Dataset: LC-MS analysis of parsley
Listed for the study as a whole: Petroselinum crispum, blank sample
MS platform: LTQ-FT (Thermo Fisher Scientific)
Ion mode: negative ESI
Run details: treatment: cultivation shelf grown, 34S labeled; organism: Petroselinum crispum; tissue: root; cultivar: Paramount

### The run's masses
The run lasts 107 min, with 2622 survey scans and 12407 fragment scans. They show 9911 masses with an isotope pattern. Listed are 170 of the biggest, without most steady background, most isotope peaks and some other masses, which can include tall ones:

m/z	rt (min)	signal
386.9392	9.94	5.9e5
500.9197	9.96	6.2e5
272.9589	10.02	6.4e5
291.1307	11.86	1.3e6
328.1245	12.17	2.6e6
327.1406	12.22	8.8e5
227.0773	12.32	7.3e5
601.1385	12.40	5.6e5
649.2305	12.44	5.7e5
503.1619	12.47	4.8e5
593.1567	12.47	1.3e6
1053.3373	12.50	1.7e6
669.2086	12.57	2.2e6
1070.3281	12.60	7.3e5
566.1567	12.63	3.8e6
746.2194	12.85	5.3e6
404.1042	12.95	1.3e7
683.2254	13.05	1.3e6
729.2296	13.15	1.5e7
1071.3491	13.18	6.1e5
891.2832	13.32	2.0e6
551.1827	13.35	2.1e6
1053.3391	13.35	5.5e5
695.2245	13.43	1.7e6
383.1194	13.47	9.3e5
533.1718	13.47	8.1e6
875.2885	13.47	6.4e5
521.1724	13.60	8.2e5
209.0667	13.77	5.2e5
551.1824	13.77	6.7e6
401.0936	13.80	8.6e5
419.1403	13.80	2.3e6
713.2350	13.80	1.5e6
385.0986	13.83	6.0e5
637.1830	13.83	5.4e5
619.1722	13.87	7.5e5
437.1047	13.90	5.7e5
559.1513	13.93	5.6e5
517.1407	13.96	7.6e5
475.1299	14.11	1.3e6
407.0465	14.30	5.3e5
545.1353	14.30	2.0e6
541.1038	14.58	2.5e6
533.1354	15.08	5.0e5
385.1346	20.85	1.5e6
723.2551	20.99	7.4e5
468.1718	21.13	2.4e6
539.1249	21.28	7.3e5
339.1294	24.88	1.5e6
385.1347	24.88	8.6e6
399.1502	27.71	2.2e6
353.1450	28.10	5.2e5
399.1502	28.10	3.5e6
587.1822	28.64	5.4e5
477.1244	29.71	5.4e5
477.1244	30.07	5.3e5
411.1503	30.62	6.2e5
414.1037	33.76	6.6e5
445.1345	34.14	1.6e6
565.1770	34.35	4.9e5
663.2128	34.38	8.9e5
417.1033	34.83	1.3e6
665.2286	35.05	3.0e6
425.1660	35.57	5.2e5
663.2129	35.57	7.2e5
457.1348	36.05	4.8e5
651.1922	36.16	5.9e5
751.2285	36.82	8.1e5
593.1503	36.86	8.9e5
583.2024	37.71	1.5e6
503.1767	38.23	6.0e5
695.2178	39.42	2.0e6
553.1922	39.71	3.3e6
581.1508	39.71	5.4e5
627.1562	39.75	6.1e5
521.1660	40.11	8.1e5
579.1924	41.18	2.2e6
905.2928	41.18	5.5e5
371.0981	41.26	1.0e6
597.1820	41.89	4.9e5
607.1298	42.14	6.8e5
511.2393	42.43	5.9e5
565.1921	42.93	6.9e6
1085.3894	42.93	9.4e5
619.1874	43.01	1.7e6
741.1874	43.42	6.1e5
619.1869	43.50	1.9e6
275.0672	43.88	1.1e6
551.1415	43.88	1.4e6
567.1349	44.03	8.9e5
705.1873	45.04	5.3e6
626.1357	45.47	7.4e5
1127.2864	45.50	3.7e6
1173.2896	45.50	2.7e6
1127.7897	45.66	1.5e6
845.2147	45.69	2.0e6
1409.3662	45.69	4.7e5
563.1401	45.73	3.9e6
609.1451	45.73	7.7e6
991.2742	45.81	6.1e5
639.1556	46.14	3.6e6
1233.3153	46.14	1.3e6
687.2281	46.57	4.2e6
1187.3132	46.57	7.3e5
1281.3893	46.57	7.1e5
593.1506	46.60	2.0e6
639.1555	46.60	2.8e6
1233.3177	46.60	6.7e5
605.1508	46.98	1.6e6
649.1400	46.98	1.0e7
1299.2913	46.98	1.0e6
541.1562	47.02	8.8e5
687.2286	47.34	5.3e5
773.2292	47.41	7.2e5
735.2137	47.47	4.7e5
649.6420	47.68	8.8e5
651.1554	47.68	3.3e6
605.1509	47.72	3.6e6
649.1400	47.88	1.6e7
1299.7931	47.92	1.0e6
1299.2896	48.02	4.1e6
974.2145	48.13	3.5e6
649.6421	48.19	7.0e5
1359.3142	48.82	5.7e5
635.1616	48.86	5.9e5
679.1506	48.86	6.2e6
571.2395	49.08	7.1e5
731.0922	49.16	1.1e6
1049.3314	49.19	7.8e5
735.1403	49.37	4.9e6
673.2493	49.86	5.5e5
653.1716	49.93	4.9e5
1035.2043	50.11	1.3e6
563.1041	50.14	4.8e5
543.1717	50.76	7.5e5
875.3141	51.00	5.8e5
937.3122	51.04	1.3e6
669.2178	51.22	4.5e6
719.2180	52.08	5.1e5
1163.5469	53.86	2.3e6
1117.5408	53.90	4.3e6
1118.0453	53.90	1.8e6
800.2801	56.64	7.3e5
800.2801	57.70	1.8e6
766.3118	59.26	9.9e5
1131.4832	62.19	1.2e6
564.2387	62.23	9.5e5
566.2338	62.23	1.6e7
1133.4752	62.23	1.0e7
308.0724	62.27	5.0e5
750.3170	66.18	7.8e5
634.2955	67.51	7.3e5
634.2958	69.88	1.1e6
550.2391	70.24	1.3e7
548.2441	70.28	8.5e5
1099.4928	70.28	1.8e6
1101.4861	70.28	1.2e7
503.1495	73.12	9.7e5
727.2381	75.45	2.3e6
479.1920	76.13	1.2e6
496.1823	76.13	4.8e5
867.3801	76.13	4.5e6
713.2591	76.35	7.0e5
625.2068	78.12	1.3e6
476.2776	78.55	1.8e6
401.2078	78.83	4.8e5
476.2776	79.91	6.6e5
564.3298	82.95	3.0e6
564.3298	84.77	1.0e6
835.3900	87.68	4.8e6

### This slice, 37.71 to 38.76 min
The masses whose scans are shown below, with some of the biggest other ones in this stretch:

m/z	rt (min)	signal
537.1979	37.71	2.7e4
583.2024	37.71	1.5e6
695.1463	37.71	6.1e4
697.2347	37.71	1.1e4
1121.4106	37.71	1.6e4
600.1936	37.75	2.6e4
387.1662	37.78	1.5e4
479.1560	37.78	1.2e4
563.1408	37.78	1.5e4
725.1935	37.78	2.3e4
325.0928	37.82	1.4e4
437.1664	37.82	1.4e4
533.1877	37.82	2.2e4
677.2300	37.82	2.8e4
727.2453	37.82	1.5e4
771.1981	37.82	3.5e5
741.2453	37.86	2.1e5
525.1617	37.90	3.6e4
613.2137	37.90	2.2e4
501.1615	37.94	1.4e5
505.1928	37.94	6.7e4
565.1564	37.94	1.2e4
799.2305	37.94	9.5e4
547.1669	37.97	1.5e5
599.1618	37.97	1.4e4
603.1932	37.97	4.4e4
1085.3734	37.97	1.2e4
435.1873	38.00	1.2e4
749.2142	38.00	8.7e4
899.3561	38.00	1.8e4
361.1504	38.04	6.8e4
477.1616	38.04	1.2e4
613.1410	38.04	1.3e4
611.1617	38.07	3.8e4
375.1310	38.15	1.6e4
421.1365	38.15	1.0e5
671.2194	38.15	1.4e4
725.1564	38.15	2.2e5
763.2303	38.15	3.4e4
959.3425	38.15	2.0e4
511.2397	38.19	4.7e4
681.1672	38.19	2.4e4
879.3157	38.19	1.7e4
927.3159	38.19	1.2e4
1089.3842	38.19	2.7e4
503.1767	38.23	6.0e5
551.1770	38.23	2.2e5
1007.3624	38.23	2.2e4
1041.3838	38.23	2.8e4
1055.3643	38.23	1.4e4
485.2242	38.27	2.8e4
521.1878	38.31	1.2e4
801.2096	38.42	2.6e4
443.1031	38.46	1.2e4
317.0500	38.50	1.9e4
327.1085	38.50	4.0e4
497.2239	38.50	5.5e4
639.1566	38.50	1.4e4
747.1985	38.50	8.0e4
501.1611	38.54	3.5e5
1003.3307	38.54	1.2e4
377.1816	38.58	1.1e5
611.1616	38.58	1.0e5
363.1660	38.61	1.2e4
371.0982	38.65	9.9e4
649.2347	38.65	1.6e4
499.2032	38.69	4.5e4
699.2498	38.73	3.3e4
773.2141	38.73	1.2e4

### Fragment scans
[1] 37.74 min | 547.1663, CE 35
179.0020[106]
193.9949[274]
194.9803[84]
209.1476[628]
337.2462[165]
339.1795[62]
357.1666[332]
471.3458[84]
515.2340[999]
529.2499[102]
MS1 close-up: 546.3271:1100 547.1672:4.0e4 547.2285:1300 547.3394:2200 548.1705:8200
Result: Ion formula C23H31O15-; adduct and structure open. A better scan would help confirm this. Some main peaks are unassigned, so the spectrum may be mixed.

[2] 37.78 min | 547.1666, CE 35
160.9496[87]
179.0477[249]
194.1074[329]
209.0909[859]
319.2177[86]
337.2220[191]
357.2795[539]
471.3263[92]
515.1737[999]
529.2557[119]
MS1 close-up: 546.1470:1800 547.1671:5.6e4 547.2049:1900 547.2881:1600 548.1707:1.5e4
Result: Ion formula C23H31O15-; adduct and structure open. A better scan would help confirm this. Some main peaks are unassigned, so the spectrum may be mixed.

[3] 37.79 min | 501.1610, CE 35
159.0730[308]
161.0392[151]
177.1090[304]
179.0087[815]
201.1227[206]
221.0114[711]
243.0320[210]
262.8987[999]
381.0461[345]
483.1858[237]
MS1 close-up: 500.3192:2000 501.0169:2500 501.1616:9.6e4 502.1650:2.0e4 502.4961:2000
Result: Tentative composition C22H29O13-. Another ion of the same compound would help confirm this. Some main peaks are unassigned, so the spectrum may be mixed.

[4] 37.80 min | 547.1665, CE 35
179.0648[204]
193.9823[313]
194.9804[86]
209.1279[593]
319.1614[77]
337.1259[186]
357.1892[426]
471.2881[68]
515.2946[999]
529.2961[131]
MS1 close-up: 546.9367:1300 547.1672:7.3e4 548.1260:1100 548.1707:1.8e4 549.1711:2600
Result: Ion formula C23H31O15-; adduct and structure open. A better scan would help confirm this. Some main peaks are unassigned, so the spectrum may be mixed.

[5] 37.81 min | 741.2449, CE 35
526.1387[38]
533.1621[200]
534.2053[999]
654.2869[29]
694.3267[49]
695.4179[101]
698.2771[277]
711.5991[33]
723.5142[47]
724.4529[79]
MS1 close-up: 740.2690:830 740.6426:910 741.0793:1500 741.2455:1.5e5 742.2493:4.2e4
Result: Tentative composition C30H45O21-. A better scan would help confirm this.

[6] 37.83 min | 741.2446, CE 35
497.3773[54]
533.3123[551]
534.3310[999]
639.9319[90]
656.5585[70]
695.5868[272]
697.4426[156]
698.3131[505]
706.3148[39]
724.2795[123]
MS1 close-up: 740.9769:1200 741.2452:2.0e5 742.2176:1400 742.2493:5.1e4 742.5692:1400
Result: Tentative composition C30H45O21-. A better scan would help confirm this. Some main peaks are unassigned, so the spectrum may be mixed.

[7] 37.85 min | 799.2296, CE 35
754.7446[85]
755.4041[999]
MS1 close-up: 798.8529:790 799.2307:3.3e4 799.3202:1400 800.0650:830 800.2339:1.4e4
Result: Tentative composition C35H43O21-. Some main peaks are unassigned, so the spectrum may be mixed.

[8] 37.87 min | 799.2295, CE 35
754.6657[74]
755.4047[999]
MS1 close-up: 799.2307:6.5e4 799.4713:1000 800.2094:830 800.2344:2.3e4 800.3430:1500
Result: Tentative composition C35H43O21-. Some main peaks are unassigned, so the spectrum may be mixed.

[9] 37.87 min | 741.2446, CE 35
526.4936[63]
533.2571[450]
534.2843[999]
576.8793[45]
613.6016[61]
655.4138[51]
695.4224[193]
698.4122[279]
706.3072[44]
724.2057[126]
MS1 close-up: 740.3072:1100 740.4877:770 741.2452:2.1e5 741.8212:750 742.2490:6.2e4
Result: Tentative composition C30H45O21-. A better scan would help confirm this.

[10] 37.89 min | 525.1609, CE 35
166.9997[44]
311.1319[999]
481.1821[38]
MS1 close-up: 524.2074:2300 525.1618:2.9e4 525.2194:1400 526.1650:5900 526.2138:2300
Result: Tentative composition C24H29O13-. A better scan would help confirm this.

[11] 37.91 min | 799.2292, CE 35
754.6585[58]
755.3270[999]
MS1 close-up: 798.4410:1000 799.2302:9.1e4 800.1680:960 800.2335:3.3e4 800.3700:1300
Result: Tentative composition C35H43O21-. Some main peaks are unassigned, so the spectrum may be mixed.

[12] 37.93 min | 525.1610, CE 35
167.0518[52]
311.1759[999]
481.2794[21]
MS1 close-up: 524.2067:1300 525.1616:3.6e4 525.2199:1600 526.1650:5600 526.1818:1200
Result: Tentative composition C24H29O13-. A better scan would help confirm this. Some main peaks are unassigned, so the spectrum may be mixed.

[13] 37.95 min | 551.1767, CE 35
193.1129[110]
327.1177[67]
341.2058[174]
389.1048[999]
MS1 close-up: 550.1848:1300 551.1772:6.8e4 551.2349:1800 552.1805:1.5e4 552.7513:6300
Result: Likely formula C26H32O13 ([M-H]-, ion C26H31O13-). A better scan would help confirm this.
Fragment ions:
- m/z 389.1048 C23H17O6-
Possible structures for C26H32O13 [M-H]- (probability):
- COc1cc(C=CC(=O)O)ccc1OC(CO)C(O)c1ccc(OC2OC(CO)C(O)C(O)C2O)c(OC)c1 0.14
- COc1cc(C2OCC3(O)C(c4ccc(OC5OC(CO)C(O)C(O)C5O)c(OC)c4)OCC23O)ccc1O 0.03
- none of these 0.83

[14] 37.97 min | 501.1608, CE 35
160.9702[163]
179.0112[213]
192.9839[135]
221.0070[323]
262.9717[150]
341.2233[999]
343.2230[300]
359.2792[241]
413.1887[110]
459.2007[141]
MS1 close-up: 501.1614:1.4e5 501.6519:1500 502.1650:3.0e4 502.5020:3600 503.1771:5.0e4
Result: Tentative composition C22H29O13-. Another ion of the same compound would help confirm this. Some main peaks are unassigned, so the spectrum may be mixed.

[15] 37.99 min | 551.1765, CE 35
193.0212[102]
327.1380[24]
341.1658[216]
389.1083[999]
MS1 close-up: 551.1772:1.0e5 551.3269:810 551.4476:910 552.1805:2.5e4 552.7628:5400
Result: Likely formula C26H32O13 ([M-H]-, ion C26H31O13-). A better scan would help confirm this.
Fragment ions:
- m/z 389.1083 C16H21O11-
Possible structures for C26H32O13 [M-H]- (probability):
- COc1cc(C=CC(=O)O)ccc1OC(CO)C(O)c1ccc(OC2OC(CO)C(O)C(O)C2O)c(OC)c1 0.14
- COc1cc(C2OCC3(O)C(c4ccc(OC5OC(CO)C(O)C(O)C5O)c(OC)c4)OCC23O)ccc1O 0.03
- none of these 0.83

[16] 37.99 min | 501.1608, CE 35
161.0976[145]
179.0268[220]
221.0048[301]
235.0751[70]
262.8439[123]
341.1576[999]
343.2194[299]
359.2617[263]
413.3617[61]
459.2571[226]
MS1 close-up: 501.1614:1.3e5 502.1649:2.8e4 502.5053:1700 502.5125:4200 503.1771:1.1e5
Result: Tentative composition C22H29O13-. Another ion of the same compound would help confirm this. Some main peaks are unassigned, so the spectrum may be mixed.

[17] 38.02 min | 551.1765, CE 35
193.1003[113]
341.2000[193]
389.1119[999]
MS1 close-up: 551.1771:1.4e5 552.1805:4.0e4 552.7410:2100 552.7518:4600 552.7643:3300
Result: Ion formula C26H31O13-; adduct and structure open. A better scan would help confirm this.

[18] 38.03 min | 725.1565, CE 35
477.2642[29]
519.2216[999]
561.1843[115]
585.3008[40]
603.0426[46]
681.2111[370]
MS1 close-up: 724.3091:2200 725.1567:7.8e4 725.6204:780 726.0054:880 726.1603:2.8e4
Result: Ion formula C31H33O20-; adduct and structure open. A better scan would help confirm this. Some main peaks are unassigned, so the spectrum may be mixed.

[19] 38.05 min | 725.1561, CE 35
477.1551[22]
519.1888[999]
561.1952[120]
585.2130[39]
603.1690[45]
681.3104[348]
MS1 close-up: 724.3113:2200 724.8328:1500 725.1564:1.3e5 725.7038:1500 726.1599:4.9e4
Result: Ion formula C31H33O20-; adduct and structure open. A better scan would help confirm this.

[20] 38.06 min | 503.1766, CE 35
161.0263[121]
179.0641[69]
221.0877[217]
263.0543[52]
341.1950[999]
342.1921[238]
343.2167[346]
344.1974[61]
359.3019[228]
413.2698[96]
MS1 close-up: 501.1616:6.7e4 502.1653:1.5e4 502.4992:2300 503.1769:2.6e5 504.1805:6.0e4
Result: Tentative composition C22H31O13-. A better scan would help confirm this. Some main peaks are unassigned, so the spectrum may be mixed.

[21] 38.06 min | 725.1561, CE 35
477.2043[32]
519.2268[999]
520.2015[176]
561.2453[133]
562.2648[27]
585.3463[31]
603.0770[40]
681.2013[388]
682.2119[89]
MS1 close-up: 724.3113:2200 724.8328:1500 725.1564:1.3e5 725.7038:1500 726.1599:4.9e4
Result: Ion formula C31H33O20-; adduct and structure open. A better scan would help confirm this. Some main peaks are unassigned, so the spectrum may be mixed.

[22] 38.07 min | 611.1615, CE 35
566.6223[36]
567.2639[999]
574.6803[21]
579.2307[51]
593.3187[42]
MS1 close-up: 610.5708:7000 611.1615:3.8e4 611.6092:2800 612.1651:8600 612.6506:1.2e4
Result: Tentative composition C27H31O16-. A better scan would help confirm this. Some main peaks are unassigned, so the spectrum may be mixed.

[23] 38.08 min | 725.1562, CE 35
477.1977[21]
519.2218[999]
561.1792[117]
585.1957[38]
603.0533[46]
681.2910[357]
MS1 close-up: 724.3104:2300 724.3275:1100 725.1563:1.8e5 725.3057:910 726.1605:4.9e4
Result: Ion formula C31H33O20-; adduct and structure open. A better scan would help confirm this. Some main peaks are unassigned, so the spectrum may be mixed.

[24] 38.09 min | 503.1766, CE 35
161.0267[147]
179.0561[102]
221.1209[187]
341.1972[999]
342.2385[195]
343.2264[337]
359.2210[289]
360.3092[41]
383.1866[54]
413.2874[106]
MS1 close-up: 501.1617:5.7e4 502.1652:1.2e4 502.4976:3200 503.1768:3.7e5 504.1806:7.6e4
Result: Tentative composition C22H31O13-. A better scan would help confirm this. Some main peaks are unassigned, so the spectrum may be mixed.

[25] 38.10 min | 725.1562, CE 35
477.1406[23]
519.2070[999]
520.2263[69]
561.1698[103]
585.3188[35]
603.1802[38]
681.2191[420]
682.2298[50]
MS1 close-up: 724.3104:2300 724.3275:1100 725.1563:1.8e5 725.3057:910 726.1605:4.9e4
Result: Ion formula C31H33O20-; adduct and structure open. A better scan would help confirm this.

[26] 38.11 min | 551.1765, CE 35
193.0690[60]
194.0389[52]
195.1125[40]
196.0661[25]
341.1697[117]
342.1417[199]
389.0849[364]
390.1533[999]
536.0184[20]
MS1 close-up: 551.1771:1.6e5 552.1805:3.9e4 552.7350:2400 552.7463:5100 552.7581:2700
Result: Likely formula C26H32O13 ([M-H]-, ion C26H31O13-). A better scan would help confirm this.
Fragment ions:
- m/z 390.1533 C17H26O10-•
Possible structures for C26H32O13 [M-H]- (probability):
- COc1cc(C=CC(=O)O)ccc1OC(CO)C(O)c1ccc(OC2OC(CO)C(O)C(O)C2O)c(OC)c1 0.14
- COc1cc(C2OCC3(O)C(c4ccc(OC5OC(CO)C(O)C(O)C5O)c(OC)c4)OCC23O)ccc1O 0.03
- none of these 0.83

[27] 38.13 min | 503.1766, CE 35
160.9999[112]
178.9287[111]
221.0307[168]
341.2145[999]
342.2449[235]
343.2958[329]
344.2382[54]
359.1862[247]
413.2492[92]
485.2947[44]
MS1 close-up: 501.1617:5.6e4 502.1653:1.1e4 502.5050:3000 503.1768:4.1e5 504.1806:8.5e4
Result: Tentative composition C22H31O13-. A better scan would help confirm this. Some main peaks are unassigned, so the spectrum may be mixed.

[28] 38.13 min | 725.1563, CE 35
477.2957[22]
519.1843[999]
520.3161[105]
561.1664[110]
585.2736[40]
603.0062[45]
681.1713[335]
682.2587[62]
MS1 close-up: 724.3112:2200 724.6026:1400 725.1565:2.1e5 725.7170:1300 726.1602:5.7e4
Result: Ion formula C31H33O20-; adduct and structure open. A better scan would help confirm this.

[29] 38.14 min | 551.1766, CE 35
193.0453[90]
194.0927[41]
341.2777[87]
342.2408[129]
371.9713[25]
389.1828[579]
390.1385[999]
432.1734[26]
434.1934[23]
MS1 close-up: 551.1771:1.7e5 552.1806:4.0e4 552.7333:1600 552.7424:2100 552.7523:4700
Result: Ion formula C26H31O13-; adduct and structure open. A better scan would help confirm this.

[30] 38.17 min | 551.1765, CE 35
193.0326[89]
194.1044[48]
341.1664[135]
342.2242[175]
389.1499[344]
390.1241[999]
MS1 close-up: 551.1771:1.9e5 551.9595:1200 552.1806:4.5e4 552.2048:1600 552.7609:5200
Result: Ion formula C26H31O13-; adduct and structure open. A better scan would help confirm this. Some main peaks are unassigned, so the spectrum may be mixed.

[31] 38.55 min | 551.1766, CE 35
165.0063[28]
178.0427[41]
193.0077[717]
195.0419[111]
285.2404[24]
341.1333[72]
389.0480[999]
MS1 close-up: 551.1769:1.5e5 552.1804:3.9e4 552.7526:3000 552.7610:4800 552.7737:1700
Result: Tentative composition C26H31O13-. A better scan would help confirm this.

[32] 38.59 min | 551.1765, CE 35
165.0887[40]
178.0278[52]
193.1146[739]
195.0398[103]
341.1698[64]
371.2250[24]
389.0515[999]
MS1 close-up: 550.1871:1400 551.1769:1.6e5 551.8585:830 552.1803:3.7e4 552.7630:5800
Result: Tentative composition C26H31O13-. A better scan would help confirm this.
Fragment ions:
- m/z 389.0515 C18H13O10-
Possible structures for C26H32O13 [M-H]- (probability):
- COc1cc(C2OCC3(O)C(c4ccc(OC5OC(CO)C(O)C(O)C5O)c(OC)c4)OCC23O)ccc1O 0.12
- none of these 0.88

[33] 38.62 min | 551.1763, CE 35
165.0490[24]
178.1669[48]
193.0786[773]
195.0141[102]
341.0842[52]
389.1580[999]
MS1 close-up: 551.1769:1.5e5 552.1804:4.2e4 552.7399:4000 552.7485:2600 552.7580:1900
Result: Tentative composition C26H31O13-. A better scan would help confirm this.

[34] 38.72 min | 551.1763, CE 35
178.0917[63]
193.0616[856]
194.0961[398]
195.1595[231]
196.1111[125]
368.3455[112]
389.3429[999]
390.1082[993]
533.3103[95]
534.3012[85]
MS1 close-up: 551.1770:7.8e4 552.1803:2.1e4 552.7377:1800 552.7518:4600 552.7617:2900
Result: Tentative composition C26H31O13-. A better scan would help confirm this. Some main peaks are unassigned, so the spectrum may be mixed.

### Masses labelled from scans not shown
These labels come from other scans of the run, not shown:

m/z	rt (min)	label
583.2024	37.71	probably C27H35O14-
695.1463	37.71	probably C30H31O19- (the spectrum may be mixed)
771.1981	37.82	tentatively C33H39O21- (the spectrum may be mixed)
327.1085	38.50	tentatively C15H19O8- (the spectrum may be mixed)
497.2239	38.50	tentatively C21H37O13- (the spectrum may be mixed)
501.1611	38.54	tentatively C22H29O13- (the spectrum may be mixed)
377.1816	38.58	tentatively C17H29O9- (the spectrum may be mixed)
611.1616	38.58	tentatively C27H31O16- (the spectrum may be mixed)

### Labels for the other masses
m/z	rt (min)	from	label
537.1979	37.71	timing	probably [M-H]- of the molecule that gives 583.2024 (C26H34O12)
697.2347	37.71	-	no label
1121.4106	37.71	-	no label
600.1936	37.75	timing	probably [M+NO3]- of the molecule that gives 583.2024 (C26H34O12)
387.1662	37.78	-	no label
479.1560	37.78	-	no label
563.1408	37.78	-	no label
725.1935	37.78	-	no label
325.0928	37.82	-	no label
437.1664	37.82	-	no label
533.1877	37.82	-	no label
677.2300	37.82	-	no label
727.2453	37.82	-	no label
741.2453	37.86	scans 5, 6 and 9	tentatively C30H45O21-
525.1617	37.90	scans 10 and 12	tentatively C24H29O13-
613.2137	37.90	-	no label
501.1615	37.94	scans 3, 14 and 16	tentatively C22H29O13- (the spectrum may be mixed)
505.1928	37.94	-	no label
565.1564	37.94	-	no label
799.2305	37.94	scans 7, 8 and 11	tentatively C35H43O21- (the spectrum may be mixed)
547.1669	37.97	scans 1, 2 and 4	probably C23H31O15- (the spectrum may be mixed)
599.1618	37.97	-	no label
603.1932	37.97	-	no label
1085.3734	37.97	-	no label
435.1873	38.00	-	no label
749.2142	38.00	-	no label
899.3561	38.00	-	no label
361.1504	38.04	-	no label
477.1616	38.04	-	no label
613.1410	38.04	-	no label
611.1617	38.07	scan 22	tentatively C27H31O16- (the spectrum may be mixed)
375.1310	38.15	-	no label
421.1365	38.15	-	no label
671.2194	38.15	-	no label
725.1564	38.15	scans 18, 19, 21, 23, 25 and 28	probably C31H33O20- (the spectrum may be mixed)
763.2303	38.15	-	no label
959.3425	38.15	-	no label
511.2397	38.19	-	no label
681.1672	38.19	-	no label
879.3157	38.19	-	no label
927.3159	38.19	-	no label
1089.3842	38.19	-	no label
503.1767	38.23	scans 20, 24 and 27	tentatively C22H31O13- (the spectrum may be mixed)
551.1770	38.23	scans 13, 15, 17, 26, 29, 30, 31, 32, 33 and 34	probably C26H32O13 [M-H]-
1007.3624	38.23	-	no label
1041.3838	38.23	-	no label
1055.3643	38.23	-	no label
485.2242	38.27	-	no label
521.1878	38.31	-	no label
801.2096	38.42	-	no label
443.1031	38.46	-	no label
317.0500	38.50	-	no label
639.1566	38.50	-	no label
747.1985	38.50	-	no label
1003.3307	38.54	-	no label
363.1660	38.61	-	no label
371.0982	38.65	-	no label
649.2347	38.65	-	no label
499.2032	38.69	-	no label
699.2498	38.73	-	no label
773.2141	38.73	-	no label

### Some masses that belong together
- At 37.71 min, 3 masses probably come from one molecule, C26H34O12: 583.2024 [M+HCOO]-, 537.1979 [M-H]- and 600.1936 [M+NO3]-.